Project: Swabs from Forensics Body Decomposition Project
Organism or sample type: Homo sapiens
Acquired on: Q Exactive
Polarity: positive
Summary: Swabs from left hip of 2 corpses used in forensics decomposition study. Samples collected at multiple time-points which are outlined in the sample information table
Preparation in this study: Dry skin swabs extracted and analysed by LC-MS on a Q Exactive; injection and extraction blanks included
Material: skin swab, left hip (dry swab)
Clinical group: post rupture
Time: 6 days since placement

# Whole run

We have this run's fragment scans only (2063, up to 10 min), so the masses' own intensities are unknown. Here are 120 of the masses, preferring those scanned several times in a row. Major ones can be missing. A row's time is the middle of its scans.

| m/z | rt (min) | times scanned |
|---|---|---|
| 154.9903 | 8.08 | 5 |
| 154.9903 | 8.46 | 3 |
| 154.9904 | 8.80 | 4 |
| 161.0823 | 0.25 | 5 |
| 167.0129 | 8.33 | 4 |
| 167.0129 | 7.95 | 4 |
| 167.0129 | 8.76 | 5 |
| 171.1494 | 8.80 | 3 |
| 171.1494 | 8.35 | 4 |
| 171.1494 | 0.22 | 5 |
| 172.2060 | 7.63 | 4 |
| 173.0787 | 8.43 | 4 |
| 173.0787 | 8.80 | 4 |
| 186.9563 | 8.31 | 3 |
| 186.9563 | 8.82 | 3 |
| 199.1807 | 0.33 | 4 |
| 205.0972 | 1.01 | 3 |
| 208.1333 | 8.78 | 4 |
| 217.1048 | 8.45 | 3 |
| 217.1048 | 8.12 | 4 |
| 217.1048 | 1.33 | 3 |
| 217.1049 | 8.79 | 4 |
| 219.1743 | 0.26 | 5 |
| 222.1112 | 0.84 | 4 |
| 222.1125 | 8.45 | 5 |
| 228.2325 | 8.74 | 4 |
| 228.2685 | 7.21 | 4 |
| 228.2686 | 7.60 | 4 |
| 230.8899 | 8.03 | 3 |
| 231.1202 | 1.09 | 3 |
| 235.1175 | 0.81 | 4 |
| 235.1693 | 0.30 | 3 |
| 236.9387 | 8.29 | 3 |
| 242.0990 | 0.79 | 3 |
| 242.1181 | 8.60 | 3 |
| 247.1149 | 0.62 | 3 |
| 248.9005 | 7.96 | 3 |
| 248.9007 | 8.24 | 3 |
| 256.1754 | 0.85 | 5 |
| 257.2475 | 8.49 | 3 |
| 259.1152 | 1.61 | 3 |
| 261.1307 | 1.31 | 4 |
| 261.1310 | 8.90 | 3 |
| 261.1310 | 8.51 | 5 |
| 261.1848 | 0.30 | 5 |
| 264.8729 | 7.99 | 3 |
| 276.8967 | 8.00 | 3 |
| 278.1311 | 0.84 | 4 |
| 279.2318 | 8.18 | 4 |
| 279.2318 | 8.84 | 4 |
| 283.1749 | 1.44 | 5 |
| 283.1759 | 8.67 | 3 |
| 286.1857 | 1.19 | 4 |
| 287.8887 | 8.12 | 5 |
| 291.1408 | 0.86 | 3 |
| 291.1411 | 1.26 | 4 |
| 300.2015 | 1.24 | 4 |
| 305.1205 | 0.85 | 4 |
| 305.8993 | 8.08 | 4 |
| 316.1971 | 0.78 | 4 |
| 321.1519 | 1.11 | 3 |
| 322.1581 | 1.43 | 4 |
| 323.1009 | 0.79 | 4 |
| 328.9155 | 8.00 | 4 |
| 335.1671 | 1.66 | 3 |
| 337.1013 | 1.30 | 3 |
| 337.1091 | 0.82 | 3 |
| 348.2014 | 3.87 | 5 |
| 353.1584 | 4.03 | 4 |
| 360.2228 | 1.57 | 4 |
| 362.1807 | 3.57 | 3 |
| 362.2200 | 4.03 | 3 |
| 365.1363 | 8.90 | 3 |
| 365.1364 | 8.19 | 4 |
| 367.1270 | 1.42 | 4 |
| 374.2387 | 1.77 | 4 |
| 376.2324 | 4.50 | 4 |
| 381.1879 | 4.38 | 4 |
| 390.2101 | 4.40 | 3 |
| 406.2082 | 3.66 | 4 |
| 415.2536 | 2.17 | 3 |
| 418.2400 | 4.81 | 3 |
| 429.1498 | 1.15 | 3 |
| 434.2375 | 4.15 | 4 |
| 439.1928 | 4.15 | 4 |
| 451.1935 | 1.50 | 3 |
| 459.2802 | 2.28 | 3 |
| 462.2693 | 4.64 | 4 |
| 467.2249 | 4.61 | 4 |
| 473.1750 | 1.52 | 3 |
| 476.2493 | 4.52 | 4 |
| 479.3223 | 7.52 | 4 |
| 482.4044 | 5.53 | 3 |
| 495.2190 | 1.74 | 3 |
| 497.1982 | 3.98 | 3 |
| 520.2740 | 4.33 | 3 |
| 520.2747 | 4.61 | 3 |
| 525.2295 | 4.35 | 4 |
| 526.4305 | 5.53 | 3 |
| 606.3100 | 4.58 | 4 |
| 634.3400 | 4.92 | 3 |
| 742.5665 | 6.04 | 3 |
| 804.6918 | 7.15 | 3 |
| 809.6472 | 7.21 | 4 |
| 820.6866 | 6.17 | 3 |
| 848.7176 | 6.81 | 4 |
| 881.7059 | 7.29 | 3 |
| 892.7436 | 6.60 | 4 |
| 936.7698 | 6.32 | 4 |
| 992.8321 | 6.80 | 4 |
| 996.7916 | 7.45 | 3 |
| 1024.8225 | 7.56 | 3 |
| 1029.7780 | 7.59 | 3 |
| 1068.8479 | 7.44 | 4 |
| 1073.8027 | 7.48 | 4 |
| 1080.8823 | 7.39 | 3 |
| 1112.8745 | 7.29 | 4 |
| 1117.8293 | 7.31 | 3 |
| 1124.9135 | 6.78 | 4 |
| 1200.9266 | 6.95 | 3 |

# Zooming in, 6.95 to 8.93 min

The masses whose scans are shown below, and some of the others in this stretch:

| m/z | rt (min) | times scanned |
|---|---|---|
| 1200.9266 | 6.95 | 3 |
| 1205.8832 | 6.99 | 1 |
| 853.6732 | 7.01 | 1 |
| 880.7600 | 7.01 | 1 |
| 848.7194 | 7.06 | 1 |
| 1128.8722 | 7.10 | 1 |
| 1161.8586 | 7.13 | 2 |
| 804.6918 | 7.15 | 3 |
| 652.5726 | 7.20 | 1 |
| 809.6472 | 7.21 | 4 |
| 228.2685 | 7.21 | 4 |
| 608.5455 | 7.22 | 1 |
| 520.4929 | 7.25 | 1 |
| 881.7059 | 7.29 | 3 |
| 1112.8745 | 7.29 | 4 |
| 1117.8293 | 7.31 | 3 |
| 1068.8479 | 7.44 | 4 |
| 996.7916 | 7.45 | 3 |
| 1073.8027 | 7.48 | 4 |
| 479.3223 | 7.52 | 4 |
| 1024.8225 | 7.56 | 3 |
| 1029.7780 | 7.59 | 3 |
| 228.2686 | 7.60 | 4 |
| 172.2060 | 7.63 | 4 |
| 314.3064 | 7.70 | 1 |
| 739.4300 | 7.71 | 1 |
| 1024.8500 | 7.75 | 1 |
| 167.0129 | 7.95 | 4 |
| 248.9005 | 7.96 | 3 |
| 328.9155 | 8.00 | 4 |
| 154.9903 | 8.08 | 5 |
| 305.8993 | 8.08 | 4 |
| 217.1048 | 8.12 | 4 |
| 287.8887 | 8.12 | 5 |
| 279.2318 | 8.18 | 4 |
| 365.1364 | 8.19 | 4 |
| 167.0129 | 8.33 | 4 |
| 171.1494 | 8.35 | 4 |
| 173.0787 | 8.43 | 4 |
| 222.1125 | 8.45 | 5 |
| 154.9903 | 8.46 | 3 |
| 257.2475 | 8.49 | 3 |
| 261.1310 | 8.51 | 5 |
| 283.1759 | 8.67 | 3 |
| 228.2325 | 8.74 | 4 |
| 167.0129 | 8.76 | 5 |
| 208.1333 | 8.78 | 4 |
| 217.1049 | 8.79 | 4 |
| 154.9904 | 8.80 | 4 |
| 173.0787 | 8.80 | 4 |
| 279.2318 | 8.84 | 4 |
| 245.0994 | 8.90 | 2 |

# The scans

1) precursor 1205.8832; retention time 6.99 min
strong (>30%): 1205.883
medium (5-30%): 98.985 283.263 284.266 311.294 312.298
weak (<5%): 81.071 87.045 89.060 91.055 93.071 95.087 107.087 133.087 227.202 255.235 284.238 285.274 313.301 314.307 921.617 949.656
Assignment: Small ions: 107.087 C8H11+, 95.087 C7H11+, 93.071 C7H9+, 89.060 C4H9O2+, 87.045 C4H7O2+, 81.071 C6H9+. Formula: undetermined. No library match.

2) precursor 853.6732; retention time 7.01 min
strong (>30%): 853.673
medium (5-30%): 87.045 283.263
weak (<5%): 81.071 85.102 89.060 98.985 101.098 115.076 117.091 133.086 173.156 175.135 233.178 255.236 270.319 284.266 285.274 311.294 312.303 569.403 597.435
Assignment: [M+Na]+ of C48H94O10; a weak lead is CCCCCCCCCCCCCCCCCC(=O)OCCOCCOCCOCCOCCOCCOCCOC(=O)CCCCCCCCCCCCCCC or something close to it.
Peaks: 81.071 C6H9+; 85.102 C6H13+; 87.045 C4H7O2+; 101.098 C6H13O+; 115.076 C6H11O2+; 117.091 C6H13O2+; 283.263 C18H35O2+; 311.294 C20H39O2+; 569.403 C30H58NaO8+; 597.435 C32H62NaO8+; 853.673 C48H94NaO10+ (precursor)

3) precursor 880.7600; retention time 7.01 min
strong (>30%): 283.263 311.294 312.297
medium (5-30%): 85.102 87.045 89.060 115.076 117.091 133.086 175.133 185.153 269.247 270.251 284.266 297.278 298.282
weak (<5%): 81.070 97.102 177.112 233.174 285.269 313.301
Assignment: Ion formula probably C53H102NO8+. The call may need more than this one scan.
Peaks: 85.102 C6H13+; 87.045 C4H7O2+; 115.076 C6H11O2+; 117.091 C6H13O2+; 175.133 C9H19O3+; 185.153 C11H21O2+; 269.247 C17H33O2+; 283.263 C18H35O2+; 297.278 C19H37O2+; 311.294 C20H39O2+

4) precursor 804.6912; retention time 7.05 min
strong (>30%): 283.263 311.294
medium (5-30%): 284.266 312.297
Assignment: [M+NH4]+ of C46H90O9; probably CCCCCCCCCCCCCCCCCC(=O)OCCOCCOCCOCCOCCOCCOC(=O)CCCCCCCCCCCCCCC or a near isomer.
Peaks: 283.263 C18H35O2+; 311.294 C20H39O2+

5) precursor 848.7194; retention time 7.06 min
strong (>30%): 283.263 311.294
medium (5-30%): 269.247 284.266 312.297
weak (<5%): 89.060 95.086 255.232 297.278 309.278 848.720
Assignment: Appears at about the same time as scan 2, and together they fit one molecule, C48H94O10, as [M+Na]+ there and [M+NH4]+ here. [M+NH4]+ of C48H94O10; a weak lead is CCCCCCCCCCCCCCCCCC(=O)OCCOCCOCCOCCOCCOCCOCCOC(=O)CCCCCCCCCCCCCCC or something close to it. This scan alone may not settle the call.
Peaks: 269.247 C17H33O2+; 283.263 C18H35O2+; 311.294 C20H39O2+; 848.720 C48H98NO10+ (precursor)

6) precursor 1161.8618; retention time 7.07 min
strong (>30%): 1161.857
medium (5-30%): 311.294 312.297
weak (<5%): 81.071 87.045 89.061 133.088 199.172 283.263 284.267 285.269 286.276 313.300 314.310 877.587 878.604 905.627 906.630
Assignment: Small ions: 89.061 C4H9O2+, 87.045 C4H7O2+, 81.071 C6H9+. Formula: undetermined. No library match.

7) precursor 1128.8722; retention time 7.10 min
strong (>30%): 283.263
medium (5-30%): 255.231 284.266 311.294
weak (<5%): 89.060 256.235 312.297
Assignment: Ion formula probably C60H122NO17+.
Possible structures for C60H118O17 [M+NH4]+ (probability): 14% CCCCCCCCCCCCCCCC(=O)OCCOCCOCCOCCOCCOCCOCCOCCOCCOCCOCCOCCOCCOCCOC(=O)CCCCCCCCCCCCCCC (in silico); 86% none of these
Peaks: 255.231 C16H31O2+; 283.263 C18H35O2+; 311.294 C20H39O2+

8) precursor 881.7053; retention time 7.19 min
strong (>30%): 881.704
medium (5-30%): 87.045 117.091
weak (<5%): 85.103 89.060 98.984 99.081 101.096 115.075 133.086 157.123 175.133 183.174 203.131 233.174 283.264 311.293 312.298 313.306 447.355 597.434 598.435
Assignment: Ion C50H98NaO10+, likely [M+Na]+ of C50H98O10; structure open.
Possible structures for C50H98O10 [M+Na]+ (probability): 45% CCCCCCCCCCCCCCCCCC(=O)OCCOCCOCCOCCOCCOCCOCCOC(=O)CCCCCCCCCCCCCCCCC; 4% CCCCCCCCCCCCCCCCCC(=O)OCC(COCCOCCOCCOCCOCCOC)OC(=O)CCCCCCCCCCCCCCCCC; 51% none of these
Peaks: 87.045 C4H7O2+; 99.081 C6H11O+; 101.096 C6H13O+; 115.075 C6H11O2+; 117.091 C6H13O2+; 157.123 C9H17O2+; 175.133 C9H19O3+; 183.174 C12H23O+; 233.174 C12H25O4+; 283.264 C18H35O2+; 311.293 C20H39O2+; 597.434 C32H62NaO8+; 881.704 C50H98NaO10+ (precursor)

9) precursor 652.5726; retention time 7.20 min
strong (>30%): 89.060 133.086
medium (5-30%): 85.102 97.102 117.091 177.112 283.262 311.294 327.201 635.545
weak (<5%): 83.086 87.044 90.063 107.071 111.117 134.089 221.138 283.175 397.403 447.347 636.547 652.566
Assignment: Ion C36H78NO8+, likely [M+NH4]+ of C36H74O8; structure open.
Possible structures for C36H74O8 [M+NH4]+ (probability): 17% CCCCCCCCCCCCCCCCCCCCCCOCCOCCOCCOCCOCCOCCOCCO (in silico); 83% none of these
Peaks: 85.102 C6H13+; 87.044 C4H7O2+; 97.102 C7H13+; 111.117 C8H15+; 117.091 C6H13O2+; 283.262 C18H35O2+; 311.294 C20H39O2+; 327.201 C14H31O8+; 635.545 C36H75O8+ loss of NH3; 636.547 C35H74NO8+ loss of CH4; 652.566 C36H78NO8+ (precursor)

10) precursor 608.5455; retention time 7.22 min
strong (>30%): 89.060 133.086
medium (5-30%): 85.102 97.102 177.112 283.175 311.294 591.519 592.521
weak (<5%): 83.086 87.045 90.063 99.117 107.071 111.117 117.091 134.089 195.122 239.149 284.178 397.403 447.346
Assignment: Ion C34H74NO7+, likely [M+NH4]+ of C34H70O7; structure open.
Possible structures for C34H70O7 [M+NH4]+ (probability): 15% CCCCCCCCCCCCCCCCCCCCCCOCCOCCOCCOCCOCCOCCO (in silico); 3% CCCCCCCCCCCCCCCCCCCCCOCC(C)OCCOCCOCCOCCOCCO (in silico); 3% CCCCCCCCCCCCCCCCCCCCOCC(C)OCC(C)OCCOCCOCCOCCO (in silico); 79% none of these
Peaks: 85.102 C6H13+; 97.102 C7H13+; 117.091 C6H13O2+; 283.175 C12H27O7+; 311.294 C20H39O2+; 591.519 C34H71O7+ loss of NH3

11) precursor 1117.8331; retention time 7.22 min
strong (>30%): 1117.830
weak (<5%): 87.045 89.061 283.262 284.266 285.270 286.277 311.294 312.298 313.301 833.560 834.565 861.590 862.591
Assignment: Small ions: 89.061 C4H9O2+, 87.045 C4H7O2+. Formula: undetermined. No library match.

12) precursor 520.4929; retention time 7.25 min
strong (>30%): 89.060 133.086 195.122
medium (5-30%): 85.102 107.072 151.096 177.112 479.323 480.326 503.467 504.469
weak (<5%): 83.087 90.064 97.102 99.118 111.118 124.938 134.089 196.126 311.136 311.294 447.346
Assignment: [M+NH4]+ of C30H62O5; a weak lead is 2-[2-[2-(2-docosoxyethoxy)ethoxy]ethoxy]ethanol, CCCCCCCCCCCCCCCCCCCCCCOCCOCCOCCOCCO or something close to it.
Peaks: 85.102 C6H13+; 97.102 C7H13+; 107.072 C4H11O3+; 151.096 C6H15O4+; 195.122 C8H19O5+; 503.467 C30H63O5+ loss of NH3

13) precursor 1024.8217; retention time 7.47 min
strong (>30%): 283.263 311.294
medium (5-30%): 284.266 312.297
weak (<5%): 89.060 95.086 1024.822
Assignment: Ion formula probably C56H114NO14+.
Possible structures for C56H110O14 [M+NH4]+ (probability): 53% CCCCCCCCCCCCCCCCCC(=O)OCCOCCOCCOCCOCCOCCOCCOCCOCCOCCOCCOC(=O)CCCCCCCCCCCCCCC; 47% none of these
Peaks: 283.263 C18H35O2+; 311.294 C20H39O2+; 1024.822 C56H114NO14+ (precursor)

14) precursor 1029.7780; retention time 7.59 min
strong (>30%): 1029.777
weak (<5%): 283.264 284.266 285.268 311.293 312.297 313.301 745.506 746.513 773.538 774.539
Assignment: [M+Na]+ of C56H110O14; a weak lead is CCCCCCCCCCCCCCCCCC(=O)OCCOCCOCCOCCOCCOCCOCCOCCOCCOCCOCCOC(=O)CCCCCCCCCCCCCCC or something close to it.
Peaks: 283.264 C18H35O2+; 311.293 C20H39O2+; 745.506 C38H74NaO12+; 773.538 C40H78NaO12+; 1029.777 C56H110NaO14+ (precursor)

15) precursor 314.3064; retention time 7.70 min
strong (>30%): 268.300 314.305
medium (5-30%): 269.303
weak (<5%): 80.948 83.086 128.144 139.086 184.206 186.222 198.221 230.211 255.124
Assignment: Ion C19H40NO2+, likely [M+H]+ of C19H39NO2; structure open.
Peaks: 83.086 C6H11+; 128.144 C8H18N+ loss of C11H22O2; 184.206 C12H26N+ loss of C7H14O2; 198.221 C13H28N+ loss of C6H12O2; 268.300 C18H38N+ loss of CH2O2; 314.305 C19H40NO2+ (precursor)

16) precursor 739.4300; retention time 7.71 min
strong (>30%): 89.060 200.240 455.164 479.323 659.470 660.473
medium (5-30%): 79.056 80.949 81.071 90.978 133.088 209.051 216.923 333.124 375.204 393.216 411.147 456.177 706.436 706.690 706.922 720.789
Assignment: Small ions: 89.060 C4H9O2+, 81.071 C6H9+, 79.056 C6H7+. Formula: undetermined. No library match.

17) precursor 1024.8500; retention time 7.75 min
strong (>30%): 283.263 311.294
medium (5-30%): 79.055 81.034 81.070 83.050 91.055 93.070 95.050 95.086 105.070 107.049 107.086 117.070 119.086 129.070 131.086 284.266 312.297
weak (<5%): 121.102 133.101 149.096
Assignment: Small ions: 81.070 C6H9+, 79.055 C6H7+. Formula: undetermined. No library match.

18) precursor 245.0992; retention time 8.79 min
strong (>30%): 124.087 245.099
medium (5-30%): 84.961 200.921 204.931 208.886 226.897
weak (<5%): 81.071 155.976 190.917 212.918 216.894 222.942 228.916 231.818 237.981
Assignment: Formula candidates: C15H17OS+, score 0.10. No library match.

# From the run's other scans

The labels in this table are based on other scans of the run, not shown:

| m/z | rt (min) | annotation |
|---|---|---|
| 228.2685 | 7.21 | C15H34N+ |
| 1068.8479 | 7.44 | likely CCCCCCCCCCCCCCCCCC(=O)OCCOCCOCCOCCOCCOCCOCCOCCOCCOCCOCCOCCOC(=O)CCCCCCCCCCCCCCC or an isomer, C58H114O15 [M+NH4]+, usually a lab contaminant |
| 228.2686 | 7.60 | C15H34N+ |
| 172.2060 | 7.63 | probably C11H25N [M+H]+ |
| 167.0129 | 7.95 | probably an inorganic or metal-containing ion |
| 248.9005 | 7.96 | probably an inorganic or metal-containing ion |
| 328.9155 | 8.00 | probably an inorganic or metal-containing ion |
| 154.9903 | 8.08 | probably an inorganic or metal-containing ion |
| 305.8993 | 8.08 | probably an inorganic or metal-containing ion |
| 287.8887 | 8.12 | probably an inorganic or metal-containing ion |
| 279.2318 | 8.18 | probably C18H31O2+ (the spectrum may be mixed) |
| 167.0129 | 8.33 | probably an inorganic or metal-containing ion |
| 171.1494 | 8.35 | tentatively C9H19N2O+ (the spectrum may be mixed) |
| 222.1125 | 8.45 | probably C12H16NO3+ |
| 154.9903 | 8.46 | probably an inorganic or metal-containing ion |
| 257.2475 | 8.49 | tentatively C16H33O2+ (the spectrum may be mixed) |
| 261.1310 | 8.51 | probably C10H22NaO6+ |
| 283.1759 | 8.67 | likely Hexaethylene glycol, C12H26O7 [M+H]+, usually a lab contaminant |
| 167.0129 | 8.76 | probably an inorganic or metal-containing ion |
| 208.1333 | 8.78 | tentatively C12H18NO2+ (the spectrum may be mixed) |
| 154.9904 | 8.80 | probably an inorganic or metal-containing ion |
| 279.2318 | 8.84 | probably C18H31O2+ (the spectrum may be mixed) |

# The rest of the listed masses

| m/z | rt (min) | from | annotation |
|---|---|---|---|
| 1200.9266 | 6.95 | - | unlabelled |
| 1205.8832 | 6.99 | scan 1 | unlabelled |
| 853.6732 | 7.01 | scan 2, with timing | probably [M+Na]+ of the molecule that gives 848.7194 (C48H94O10), usually a lab contaminant |
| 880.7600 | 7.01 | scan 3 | tentatively C53H102NO8+ |
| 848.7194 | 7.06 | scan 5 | tentatively CCCCCCCCCCCCCCCCCC(=O)OCCOCCOCCOCCOCCOCCOCCOC(=O)CCCCCCCCCCCCCCC or an isomer, C48H94O10 [M+NH4]+, usually a lab contaminant |
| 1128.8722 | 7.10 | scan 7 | tentatively C60H122NO17+ |
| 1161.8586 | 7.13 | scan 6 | unlabelled |
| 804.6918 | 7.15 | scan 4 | likely CCCCCCCCCCCCCCCCCC(=O)OCCOCCOCCOCCOCCOCCOC(=O)CCCCCCCCCCCCCCC or an isomer, C46H90O9 [M+NH4]+, usually a lab contaminant |
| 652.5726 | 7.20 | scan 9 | probably C36H74O8 [M+NH4]+ |
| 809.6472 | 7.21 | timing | probably [M+Na]+ of the molecule that gives 804.6918 (C46H90O9), usually a lab contaminant |
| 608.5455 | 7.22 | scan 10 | probably C34H70O7 [M+NH4]+ |
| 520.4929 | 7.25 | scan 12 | tentatively 2-[2-[2-(2-docosoxyethoxy)ethoxy]ethoxy]ethanol or an isomer, C30H62O5 [M+NH4]+, usually a lab contaminant |
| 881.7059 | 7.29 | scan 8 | probably C50H98O10 [M+Na]+ |
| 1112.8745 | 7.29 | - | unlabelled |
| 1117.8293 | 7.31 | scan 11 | unlabelled |
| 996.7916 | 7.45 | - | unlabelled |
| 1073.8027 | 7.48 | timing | probably [M+Na]+ of the molecule that gives 1068.8479 (C58H114O15), usually a lab contaminant |
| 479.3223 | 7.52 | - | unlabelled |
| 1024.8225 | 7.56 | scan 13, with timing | probably [M+NH4]+ of the molecule that gives 1029.7780 (C56H110O14), usually a lab contaminant |
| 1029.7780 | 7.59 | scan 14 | tentatively CCCCCCCCCCCCCCCCCC(=O)OCCOCCOCCOCCOCCOCCOCCOCCOCCOCCOCCOC(=O)CCCCCCCCCCCCCCC or an isomer, C56H110O14 [M+Na]+, usually a lab contaminant |
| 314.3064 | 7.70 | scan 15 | probably C19H39NO2 [M+H]+ |
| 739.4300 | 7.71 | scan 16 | unlabelled |
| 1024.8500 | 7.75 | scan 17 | unlabelled |
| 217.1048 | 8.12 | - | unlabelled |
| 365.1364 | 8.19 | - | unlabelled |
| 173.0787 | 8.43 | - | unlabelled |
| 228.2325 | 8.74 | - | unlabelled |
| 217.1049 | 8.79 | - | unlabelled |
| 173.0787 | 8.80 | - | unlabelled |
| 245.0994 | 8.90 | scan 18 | unlabelled |

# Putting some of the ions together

- At 7.06 min, 2 masses probably come from one molecule, tentatively CCCCCCCCCCCCCCCCCC(=O)OCCOCCOCCOCCOCCOCCOCCOC(=O)CCCCCCCCCCCCCCC or an isomer (C48H94O10), usually a lab contaminant: 848.7194 [M+NH4]+ and 853.6732 [M+Na]+.
- At 7.15 min, 2 masses probably come from one molecule, likely CCCCCCCCCCCCCCCCCC(=O)OCCOCCOCCOCCOCCOCCOC(=O)CCCCCCCCCCCCCCC or an isomer (C46H90O9), usually a lab contaminant: 804.6918 [M+NH4]+ and 809.6472 [M+Na]+.
- At 7.44 min, 2 masses probably come from one molecule, likely CCCCCCCCCCCCCCCCCC(=O)OCCOCCOCCOCCOCCOCCOCCOCCOCCOCCOCCOCCOC(=O)CCCCCCCCCCCCCCC or an isomer (C58H114O15), usually a lab contaminant: 1068.8479 [M+NH4]+ and 1073.8027 [M+Na]+.
- At 7.59 min, 2 masses probably come from one molecule, tentatively CCCCCCCCCCCCCCCCCC(=O)OCCOCCOCCOCCOCCOCCOCCOCCOCCOCCOCCOC(=O)CCCCCCCCCCCCCCC or an isomer (C56H110O14), usually a lab contaminant: 1029.7780 [M+Na]+ and 1024.8225 [M+NH4]+.